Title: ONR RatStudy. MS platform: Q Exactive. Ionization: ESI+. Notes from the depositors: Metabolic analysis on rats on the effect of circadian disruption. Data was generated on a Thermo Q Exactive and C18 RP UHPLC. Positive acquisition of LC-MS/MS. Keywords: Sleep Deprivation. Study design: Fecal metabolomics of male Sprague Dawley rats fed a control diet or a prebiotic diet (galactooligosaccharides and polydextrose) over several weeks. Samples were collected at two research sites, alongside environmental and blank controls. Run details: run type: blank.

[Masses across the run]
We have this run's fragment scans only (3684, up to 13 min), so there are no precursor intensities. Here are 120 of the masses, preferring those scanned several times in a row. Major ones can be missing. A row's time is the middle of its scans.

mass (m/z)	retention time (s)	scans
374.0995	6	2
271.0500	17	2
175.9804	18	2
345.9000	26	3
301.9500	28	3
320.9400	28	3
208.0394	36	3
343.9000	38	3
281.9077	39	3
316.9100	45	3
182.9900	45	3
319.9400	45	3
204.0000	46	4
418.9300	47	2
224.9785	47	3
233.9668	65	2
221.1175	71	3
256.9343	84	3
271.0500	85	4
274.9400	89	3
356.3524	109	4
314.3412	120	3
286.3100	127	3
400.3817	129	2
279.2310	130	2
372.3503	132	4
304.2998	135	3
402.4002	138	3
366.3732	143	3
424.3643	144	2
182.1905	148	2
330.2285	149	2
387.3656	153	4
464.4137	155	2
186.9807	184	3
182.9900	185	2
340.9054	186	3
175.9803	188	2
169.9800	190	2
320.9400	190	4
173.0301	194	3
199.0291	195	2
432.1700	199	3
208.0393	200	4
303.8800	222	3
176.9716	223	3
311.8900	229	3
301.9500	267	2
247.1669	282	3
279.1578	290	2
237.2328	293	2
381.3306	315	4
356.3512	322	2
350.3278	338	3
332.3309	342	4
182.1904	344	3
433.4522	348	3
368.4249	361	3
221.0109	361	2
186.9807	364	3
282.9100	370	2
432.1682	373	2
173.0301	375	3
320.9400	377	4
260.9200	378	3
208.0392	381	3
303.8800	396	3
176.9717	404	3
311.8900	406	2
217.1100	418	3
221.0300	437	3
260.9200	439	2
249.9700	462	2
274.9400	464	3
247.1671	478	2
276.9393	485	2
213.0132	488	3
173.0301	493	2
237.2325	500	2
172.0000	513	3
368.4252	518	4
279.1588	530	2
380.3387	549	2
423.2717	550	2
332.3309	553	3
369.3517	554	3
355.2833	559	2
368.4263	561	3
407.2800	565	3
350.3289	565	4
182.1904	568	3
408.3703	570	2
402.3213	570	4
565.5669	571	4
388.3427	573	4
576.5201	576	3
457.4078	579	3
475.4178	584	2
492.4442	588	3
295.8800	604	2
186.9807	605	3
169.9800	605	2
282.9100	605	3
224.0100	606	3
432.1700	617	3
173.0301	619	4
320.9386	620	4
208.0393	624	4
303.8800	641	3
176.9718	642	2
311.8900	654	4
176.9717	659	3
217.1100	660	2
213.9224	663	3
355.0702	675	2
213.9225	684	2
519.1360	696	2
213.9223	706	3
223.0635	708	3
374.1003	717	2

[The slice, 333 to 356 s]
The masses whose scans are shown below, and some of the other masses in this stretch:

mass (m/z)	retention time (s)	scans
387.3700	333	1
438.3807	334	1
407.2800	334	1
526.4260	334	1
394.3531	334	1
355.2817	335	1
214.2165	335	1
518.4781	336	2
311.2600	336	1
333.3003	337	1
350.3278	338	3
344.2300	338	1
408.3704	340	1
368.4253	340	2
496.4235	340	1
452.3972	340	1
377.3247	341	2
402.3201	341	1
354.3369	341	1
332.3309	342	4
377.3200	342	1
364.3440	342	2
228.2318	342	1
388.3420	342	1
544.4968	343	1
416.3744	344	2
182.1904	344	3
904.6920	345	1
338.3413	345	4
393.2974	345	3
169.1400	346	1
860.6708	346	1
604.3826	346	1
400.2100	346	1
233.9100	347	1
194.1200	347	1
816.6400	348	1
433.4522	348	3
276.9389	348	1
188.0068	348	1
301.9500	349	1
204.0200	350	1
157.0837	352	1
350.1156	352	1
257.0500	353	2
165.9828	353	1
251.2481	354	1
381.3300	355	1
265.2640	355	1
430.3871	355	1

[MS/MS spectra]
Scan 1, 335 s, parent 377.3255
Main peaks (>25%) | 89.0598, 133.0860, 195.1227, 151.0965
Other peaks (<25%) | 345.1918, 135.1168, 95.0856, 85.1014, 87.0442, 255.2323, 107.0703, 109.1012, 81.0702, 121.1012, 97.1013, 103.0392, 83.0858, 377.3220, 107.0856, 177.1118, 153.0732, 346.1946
Ion C21H45O5+, likely [M+H]+ of C21H44O5; structure open. (p = 0.92). Likely class: Organooxygen compounds. A better scan would help confirm this.
Annotated peaks: 81.0702 C6H9+; 83.0858 C6H11+; 85.1014 C6H13+; 87.0442 C4H7O2+; 95.0856 C7H11+; 97.1013 C7H13+; 103.0392 C4H7O3+; 107.0703 C4H11O3+; 107.0856 C8H11+; 109.1012 C8H13+; 121.1012 C9H13+; 135.1168 C10H15+; 151.0965 C6H15O4+; 195.1227 C8H19O5+; 377.3220 C21H45O5+ (precursor)
Candidates for C21H44O5 [M+H]+, with the chance of each: 2-[2-[2-(2-tridecoxyethoxy)ethoxy]ethoxy]ethanol, CCCCCCCCCCCCCOCCOCCOCCOCCO (0.42); 2-[2-[2-[2-(11-methyldodecoxy)ethoxy]ethoxy]ethoxy]ethanol, CC(C)CCCCCCCCCCOCCOCCOCCOCCO (0.03); not listed (0.55)

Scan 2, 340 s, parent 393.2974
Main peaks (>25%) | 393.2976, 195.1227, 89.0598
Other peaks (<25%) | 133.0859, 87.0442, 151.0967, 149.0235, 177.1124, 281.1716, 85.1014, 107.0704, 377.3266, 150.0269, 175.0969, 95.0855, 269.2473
Composition C22H42NaO4+; not identified further. (p = 0.96). Likely class: Fatty Acyls. This ion alone may not settle the call.
Annotated peaks: 85.1014 C6H13+; 87.0442 C4H7O2+; 95.0855 C7H11+; 107.0704 C4H11O3+; 151.0967 C6H15O4+; 175.0969 C8H15O4+; 269.2473 C17H33O2+; 281.1716 C14H26NaO4+; 393.2976 C22H42NaO4+ (precursor)

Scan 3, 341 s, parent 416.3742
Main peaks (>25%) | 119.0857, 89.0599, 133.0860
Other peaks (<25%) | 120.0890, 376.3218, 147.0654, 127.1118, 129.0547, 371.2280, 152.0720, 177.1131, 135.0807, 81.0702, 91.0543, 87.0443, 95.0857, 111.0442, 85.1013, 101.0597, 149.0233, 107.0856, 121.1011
No formula scored well. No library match.

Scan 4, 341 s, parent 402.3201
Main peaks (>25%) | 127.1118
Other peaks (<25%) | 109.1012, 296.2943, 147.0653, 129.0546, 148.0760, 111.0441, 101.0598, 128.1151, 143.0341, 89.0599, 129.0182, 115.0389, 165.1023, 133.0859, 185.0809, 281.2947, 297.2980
Ion C22H44NO5+, likely [M+NH4]+ of C22H40O5; structure open. (p = 0.80).
Annotated peaks: 101.0598 C5H9O2+; 109.1012 C8H13+; 111.0441 C6H7O2+; 115.0389 C5H7O3+; 127.1118 C8H15O+; 129.0182 C5H5O4+; 129.0546 C6H9O3+; 143.0341 C6H7O4+; 147.0653 C6H11O4+; 185.0809 C9H13O4+; 296.2943 C19H38NO+

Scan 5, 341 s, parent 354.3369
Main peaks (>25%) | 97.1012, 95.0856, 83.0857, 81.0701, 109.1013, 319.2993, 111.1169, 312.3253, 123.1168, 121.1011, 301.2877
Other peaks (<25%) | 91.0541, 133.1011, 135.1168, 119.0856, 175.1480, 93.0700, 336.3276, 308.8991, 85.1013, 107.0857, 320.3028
Composition C22H44NO2+; not identified further. (p = 0.96).
Annotated peaks: 81.0701 C6H9+; 83.0857 C6H11+; 85.1013 C6H13+; 91.0541 C7H7+; 93.0700 C7H9+; 95.0856 C7H11+; 97.1012 C7H13+; 107.0857 C8H11+; 109.1013 C8H13+; 111.1169 C8H15+; 119.0856 C9H11+; 121.1011 C9H13+; 123.1168 C9H15+; 133.1011 C10H13+; 135.1168 C10H15+; 175.1480 C13H19+; 301.2877 C22H37+ (loss of 2 H2O + NH3); 312.3253 C20H42NO+ (loss of C2H2O); 319.2993 C22H39O+ (loss of H2O + NH3); 336.3276 C22H42NO+ (loss of H2O)

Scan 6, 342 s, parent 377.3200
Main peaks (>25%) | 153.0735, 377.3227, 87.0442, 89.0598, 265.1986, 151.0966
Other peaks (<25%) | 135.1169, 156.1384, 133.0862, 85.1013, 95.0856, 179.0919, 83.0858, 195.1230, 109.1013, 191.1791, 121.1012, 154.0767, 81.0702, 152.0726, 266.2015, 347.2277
No formula scored well. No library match.

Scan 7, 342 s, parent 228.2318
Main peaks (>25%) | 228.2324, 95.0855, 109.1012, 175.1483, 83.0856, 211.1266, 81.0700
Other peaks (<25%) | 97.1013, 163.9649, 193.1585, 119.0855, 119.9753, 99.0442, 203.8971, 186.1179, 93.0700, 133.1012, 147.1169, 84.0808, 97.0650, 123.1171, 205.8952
Ion C14H30NO+, likely [M+H]+ of C14H29NO; structure open.

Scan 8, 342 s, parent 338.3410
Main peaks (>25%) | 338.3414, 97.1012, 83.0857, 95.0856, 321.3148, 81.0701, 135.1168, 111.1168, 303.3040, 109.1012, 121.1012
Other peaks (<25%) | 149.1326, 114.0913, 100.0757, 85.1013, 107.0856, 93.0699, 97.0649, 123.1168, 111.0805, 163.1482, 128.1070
Ion C22H44NO+, likely [M+H]+ of C22H43NO; structure open. (p = 0.97). Likely class: Fatty Acyls.
Annotated peaks: 81.0701 C6H9+; 83.0857 C6H11+; 85.1013 C6H13+; 93.0699 C7H9+; 95.0856 C7H11+; 97.0649 C6H9O+; 97.1012 C7H13+; 100.0757 C5H10NO+; 107.0856 C8H11+; 109.1012 C8H13+; 111.0805 C7H11O+; 111.1168 C8H15+; 114.0913 C6H12NO+; 121.1012 C9H13+; 123.1168 C9H15+; 128.1070 C7H14NO+; 135.1168 C10H15+; 149.1326 C11H17+; 163.1482 C12H19+; 303.3040 C22H39+ (loss of H2O + NH3); 321.3148 C22H41O+ (loss of NH3); 338.3414 C22H44NO+ (precursor)

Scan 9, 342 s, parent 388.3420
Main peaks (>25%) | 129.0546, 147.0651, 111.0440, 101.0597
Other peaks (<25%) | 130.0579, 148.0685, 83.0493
Di(2-ethylhexyl) adipate, CCCCC(CC)COC(=O)CCCCC(=O)OCC(CC)CCCC or a close isomer (C22H42O4, [M+NH4]+). (p = 0.94). Likely class: Fatty Acyls.
Annotated peaks: 83.0493 C5H7O+; 101.0597 C5H9O2+; 111.0440 C6H7O2+; 129.0546 C6H9O3+; 147.0651 C6H11O4+
Candidates for C22H42O4 [M+NH4]+, with the chance of each: Di(2-ethylhexyl) adipate, CCCCC(CC)COC(=O)CCCCC(=O)OCC(CC)CCCC (0.46); not listed (0.54)

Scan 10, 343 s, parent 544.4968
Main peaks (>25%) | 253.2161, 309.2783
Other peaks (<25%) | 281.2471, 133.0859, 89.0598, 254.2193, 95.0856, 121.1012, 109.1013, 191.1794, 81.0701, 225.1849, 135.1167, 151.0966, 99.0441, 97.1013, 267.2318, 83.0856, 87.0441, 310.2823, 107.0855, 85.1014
Ion C32H66NO5+, likely [M+NH4]+ of C32H62O5; structure open. (p = 0.77).
Annotated peaks: 81.0701 C6H9+; 83.0856 C6H11+; 85.1014 C6H13+; 87.0441 C4H7O2+; 95.0856 C7H11+; 97.1013 C7H13+; 99.0441 C5H7O2+; 107.0855 C8H11+; 109.1013 C8H13+; 121.1012 C9H13+; 135.1167 C10H15+; 151.0966 C6H15O4+; 191.1794 C14H23+; 225.1849 C14H25O2+; 253.2161 C16H29O2+; 267.2318 C17H31O2+; 281.2471 C18H33O2+

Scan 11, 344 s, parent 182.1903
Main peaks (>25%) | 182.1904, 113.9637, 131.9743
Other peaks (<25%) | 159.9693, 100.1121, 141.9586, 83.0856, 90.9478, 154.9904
Composition C12H24N+; not identified further. Much of the strong signal is not assigned to this ion.

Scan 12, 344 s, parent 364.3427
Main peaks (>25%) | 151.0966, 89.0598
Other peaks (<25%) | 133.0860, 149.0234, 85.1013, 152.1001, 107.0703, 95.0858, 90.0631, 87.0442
Tentatively 2-[2-(2-tetradecoxyethoxy)ethoxy]ethanol, CCCCCCCCCCCCCCOCCOCCOCCO or a related isomer (C20H42O4, [M+NH4]+). (p = 0.53). Likely class: Organooxygen compounds.
Annotated peaks: 85.1013 C6H13+; 87.0442 C4H7O2+; 95.0858 C7H11+; 107.0703 C4H11O3+; 151.0966 C6H15O4+
Candidates for C20H42O4 [M+NH4]+, with the chance of each: 2-[2-(2-tetradecoxyethoxy)ethoxy]ethanol, CCCCCCCCCCCCCCOCCOCCOCCO (0.36); not listed (0.64)

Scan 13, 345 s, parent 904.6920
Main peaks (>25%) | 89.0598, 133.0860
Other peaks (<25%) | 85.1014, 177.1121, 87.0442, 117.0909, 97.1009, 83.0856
Ion C46H98NO15+, likely [M+NH4]+ of C46H94O15; structure open. (p = 0.88). Likely class: Organooxygen compounds.
Annotated peaks: 83.0856 C6H11+; 85.1014 C6H13+; 87.0442 C4H7O2+; 89.0598 C4H9O2+; 97.1009 C7H13+; 117.0909 C6H13O2+; 133.0860 C6H13O3+; 177.1121 C8H17O4+
Candidates for C46H94O15 [M+NH4]+, with the chance of each: CCCCCCCCCCCCCCCCCCOCCOCCOCCOCCOCCOCCOCCOCCOCCOCCOCCOCCOCCOCCO (0.48); not listed (0.52)

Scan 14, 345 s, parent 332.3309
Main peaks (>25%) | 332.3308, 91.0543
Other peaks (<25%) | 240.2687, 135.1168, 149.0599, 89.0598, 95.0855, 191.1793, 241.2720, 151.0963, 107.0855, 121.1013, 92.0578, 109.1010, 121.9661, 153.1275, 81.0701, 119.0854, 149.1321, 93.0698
Composition C23H42N+; not identified further. (p = 1.00). Likely class: Benzene and substituted derivatives.
Annotated peaks: 81.0701 C6H9+; 91.0543 C7H7+; 93.0698 C7H9+; 95.0855 C7H11+; 107.0855 C8H11+; 109.1010 C8H13+; 119.0854 C9H11+; 121.1013 C9H13+; 135.1168 C10H15+; 149.1321 C11H17+; 191.1793 C14H23+; 240.2687 C16H34N+ (loss of C7H8); 332.3308 C23H42N+ (precursor)

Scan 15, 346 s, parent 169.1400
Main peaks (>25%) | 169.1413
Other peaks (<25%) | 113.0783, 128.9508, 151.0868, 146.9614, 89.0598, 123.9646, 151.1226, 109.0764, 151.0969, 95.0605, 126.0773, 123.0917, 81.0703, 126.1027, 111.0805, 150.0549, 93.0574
Mass differences fit C4H8 to 113.0783. No formula scored well. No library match.

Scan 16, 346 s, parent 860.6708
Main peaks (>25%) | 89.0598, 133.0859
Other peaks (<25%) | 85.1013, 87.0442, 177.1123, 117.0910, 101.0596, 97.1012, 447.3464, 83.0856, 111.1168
Tentatively CCCCCCCCCCCCCCCCCCOCCOCCOCCOCCOCCOCCOCCOCCOCCOCCOCCOCCOCCO or a related isomer (C44H90O14, [M+NH4]+). (p = 0.60). Likely class: Organooxygen compounds.
Annotated peaks: 83.0856 C6H11+; 85.1013 C6H13+; 87.0442 C4H7O2+; 89.0598 C4H9O2+; 97.1012 C7H13+; 101.0596 C5H9O2+; 111.1168 C8H15+; 117.0910 C6H13O2+; 133.0859 C6H13O3+; 177.1123 C8H17O4+; 447.3464 C28H47O4+

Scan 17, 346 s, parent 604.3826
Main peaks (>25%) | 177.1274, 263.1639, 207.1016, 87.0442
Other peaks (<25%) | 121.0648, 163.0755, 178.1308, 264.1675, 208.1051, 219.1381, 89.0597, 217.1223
Cc1cc(CCC(=O)OCCOCCOCCOC(=O)CCc2cc(C)c(O)c(C(C)(C)C)c2)cc(C(C)(C)C)c1O or a close isomer (C34H50O8, [M+NH4]+). (p = 0.94). Likely class: Benzene and substituted derivatives.
Annotated peaks: 87.0442 C4H7O2+; 121.0648 C8H9O+; 163.0755 C10H11O2+; 177.1274 C12H17O+; 207.1016 C12H15O3+; 217.1223 C14H17O2+; 219.1381 C14H19O2+; 263.1639 C16H23O3+
Candidates for C34H50O8 [M+NH4]+, with the chance of each: Cc1cc(CCC(=O)OCCOCCOCCOC(=O)CCc2cc(C)c(O)c(C(C)(C)C)c2)cc(C(C)(C)C)c1O (0.43); not listed (0.57)

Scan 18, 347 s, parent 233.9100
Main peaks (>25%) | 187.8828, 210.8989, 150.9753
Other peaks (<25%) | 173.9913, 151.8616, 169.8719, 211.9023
Reads as inorganic or metal-containing ion. (p = 0.80)

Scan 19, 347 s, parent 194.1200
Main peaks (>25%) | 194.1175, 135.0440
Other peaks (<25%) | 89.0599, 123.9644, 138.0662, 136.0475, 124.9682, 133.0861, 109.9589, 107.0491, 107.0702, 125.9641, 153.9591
Composition C11H16NO2+; not identified further. (p = 0.92).
Annotated peaks: 107.0491 C7H7O+ (loss of C4H9NO); 135.0440 C8H7O2+ (loss of C3H9N); 194.1175 C11H16NO2+ (precursor)

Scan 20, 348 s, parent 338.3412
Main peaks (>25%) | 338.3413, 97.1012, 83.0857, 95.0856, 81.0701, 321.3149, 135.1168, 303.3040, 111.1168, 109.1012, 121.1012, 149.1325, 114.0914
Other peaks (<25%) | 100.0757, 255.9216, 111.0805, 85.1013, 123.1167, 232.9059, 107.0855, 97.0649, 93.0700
Ion C22H44NO+, likely [M+H]+ of C22H43NO; structure open. (p = 0.97). Likely class: Fatty Acyls.
Annotated peaks: 81.0701 C6H9+; 83.0857 C6H11+; 85.1013 C6H13+; 93.0700 C7H9+; 95.0856 C7H11+; 97.0649 C6H9O+; 97.1012 C7H13+; 100.0757 C5H10NO+; 107.0855 C8H11+; 109.1012 C8H13+; 111.0805 C7H11O+; 111.1168 C8H15+; 114.0914 C6H12NO+; 121.1012 C9H13+; 123.1167 C9H15+; 135.1168 C10H15+; 149.1325 C11H17+; 303.3040 C22H39+ (loss of H2O + NH3); 321.3149 C22H41O+ (loss of NH3); 338.3413 C22H44NO+ (precursor)

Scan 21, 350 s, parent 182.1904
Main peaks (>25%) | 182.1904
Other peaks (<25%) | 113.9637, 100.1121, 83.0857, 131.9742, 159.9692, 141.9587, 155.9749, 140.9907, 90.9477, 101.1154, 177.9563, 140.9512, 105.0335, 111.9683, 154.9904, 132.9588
Composition C12H24N+; not identified further.

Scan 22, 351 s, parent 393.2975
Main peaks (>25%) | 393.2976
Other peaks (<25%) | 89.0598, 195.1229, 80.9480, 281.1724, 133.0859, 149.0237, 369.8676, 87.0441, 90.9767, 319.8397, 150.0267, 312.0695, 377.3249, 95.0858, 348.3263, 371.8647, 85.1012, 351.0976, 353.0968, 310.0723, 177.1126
Tentative composition C24H41O4+. A better scan would help confirm this. (p = 0.79).
Annotated peaks: 85.1012 C6H13+; 87.0441 C4H7O2+; 95.0858 C7H11+; 149.0237 C8H5O3+; 281.1724 C16H25O4+; 393.2976 C24H41O4+ (precursor)

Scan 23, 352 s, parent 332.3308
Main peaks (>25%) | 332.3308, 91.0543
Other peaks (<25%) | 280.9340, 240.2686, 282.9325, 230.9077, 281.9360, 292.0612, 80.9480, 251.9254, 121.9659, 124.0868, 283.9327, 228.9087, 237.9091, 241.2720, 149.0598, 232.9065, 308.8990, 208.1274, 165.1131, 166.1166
Tentatively Benzyl-dimethyl-tetradecylammonium, CCCCCCCCCCCCCC[N+](C)(C)Cc1ccccc1 or a related isomer (C23H42N, [M]+).

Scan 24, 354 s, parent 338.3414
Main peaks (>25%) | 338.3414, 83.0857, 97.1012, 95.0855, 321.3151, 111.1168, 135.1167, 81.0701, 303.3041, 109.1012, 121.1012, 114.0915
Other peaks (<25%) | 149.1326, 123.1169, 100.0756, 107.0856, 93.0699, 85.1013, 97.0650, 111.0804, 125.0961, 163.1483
Ion C22H44NO+, likely [M+H]+ of C22H43NO; structure open. (p = 0.97). Likely class: Fatty Acyls.
Annotated peaks: 81.0701 C6H9+; 83.0857 C6H11+; 85.1013 C6H13+; 93.0699 C7H9+; 95.0855 C7H11+; 97.0650 C6H9O+; 97.1012 C7H13+; 100.0756 C5H10NO+; 107.0856 C8H11+; 109.1012 C8H13+; 111.0804 C7H11O+; 111.1168 C8H15+; 114.0915 C6H12NO+; 121.1012 C9H13+; 123.1169 C9H15+; 125.0961 C8H13O+; 135.1167 C10H15+; 149.1326 C11H17+; 163.1483 C12H19+; 303.3041 C22H39+ (loss of H2O + NH3); 321.3151 C22H41O+ (loss of NH3); 338.3414 C22H44NO+ (precursor)

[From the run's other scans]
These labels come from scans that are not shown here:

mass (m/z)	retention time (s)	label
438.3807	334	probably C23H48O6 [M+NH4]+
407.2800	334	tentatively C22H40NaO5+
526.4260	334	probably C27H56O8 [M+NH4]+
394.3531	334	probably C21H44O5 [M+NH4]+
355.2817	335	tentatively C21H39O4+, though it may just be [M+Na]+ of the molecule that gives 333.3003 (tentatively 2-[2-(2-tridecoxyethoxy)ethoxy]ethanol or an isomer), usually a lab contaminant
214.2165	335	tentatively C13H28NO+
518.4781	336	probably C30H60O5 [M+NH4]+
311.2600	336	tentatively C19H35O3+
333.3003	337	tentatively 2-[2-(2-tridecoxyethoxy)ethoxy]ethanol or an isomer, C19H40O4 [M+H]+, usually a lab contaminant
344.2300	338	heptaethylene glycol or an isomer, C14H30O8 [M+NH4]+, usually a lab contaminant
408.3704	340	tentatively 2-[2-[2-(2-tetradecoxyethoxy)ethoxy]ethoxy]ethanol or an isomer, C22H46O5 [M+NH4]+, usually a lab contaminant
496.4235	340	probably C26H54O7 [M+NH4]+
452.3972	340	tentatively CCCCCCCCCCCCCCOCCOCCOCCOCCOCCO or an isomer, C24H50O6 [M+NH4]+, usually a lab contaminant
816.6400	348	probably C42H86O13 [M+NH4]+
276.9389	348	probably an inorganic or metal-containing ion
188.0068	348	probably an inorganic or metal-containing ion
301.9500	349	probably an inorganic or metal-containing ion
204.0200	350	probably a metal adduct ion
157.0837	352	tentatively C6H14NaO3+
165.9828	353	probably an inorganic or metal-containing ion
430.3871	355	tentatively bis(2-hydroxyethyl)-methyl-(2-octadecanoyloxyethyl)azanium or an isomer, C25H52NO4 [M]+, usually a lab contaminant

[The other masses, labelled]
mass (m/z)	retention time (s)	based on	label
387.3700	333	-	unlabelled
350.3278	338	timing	probably [M+NH4]+ of the molecule that gives 333.3003 (tentatively 2-[2-(2-tridecoxyethoxy)ethoxy]ethanol or an isomer), usually a lab contaminant
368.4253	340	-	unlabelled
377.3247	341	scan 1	probably C21H44O5 [M+H]+
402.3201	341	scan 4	probably C22H40O5 [M+NH4]+
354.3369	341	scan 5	C22H44NO2+
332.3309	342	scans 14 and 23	tentatively Benzyl-dimethyl-tetradecylammonium or an isomer, C23H42N [M]+, usually a lab contaminant
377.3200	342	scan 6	unlabelled
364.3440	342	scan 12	tentatively 2-[2-(2-tetradecoxyethoxy)ethoxy]ethanol or an isomer, C20H42O4 [M+NH4]+, usually a lab contaminant
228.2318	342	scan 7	probably C14H29NO [M+H]+
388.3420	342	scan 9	Di(2-ethylhexyl) adipate or an isomer, C22H42O4 [M+NH4]+, usually a lab contaminant
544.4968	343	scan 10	probably C32H62O5 [M+NH4]+
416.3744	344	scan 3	unlabelled
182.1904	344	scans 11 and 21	probably C12H24N+ (the spectrum may be mixed)
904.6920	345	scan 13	probably C46H94O15 [M+NH4]+
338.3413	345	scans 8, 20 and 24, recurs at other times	probably C22H43NO [M+H]+ (perhaps background, or a peak's tail)
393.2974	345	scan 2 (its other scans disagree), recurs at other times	probably C22H42NaO4+ (perhaps background, or a peak's tail)
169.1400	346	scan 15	unlabelled
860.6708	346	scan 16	tentatively CCCCCCCCCCCCCCCCCCOCCOCCOCCOCCOCCOCCOCCOCCOCCOCCOCCOCCOCCO or an isomer, C44H90O14 [M+NH4]+, usually a lab contaminant
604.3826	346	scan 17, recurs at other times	Cc1cc(CCC(=O)OCCOCCOCCOC(=O)CCc2cc(C)c(O)c(C(C)(C)C)c2)cc(C(C)(C)C)c1O or an isomer, C34H50O8 [M+NH4]+, usually a lab contaminant (perhaps background, or a peak's tail)
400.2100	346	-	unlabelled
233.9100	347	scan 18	probably an inorganic or metal-containing ion
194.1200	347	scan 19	C11H16NO2+
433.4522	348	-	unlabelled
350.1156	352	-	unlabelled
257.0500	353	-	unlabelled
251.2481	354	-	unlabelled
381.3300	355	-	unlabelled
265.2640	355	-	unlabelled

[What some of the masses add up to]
- At 337 s, 2 masses probably come from one molecule, tentatively 2-[2-(2-tridecoxyethoxy)ethoxy]ethanol or an isomer (C19H40O4), usually a lab contaminant: 333.3003 [M+H]+ and 350.3278 [M+NH4]+.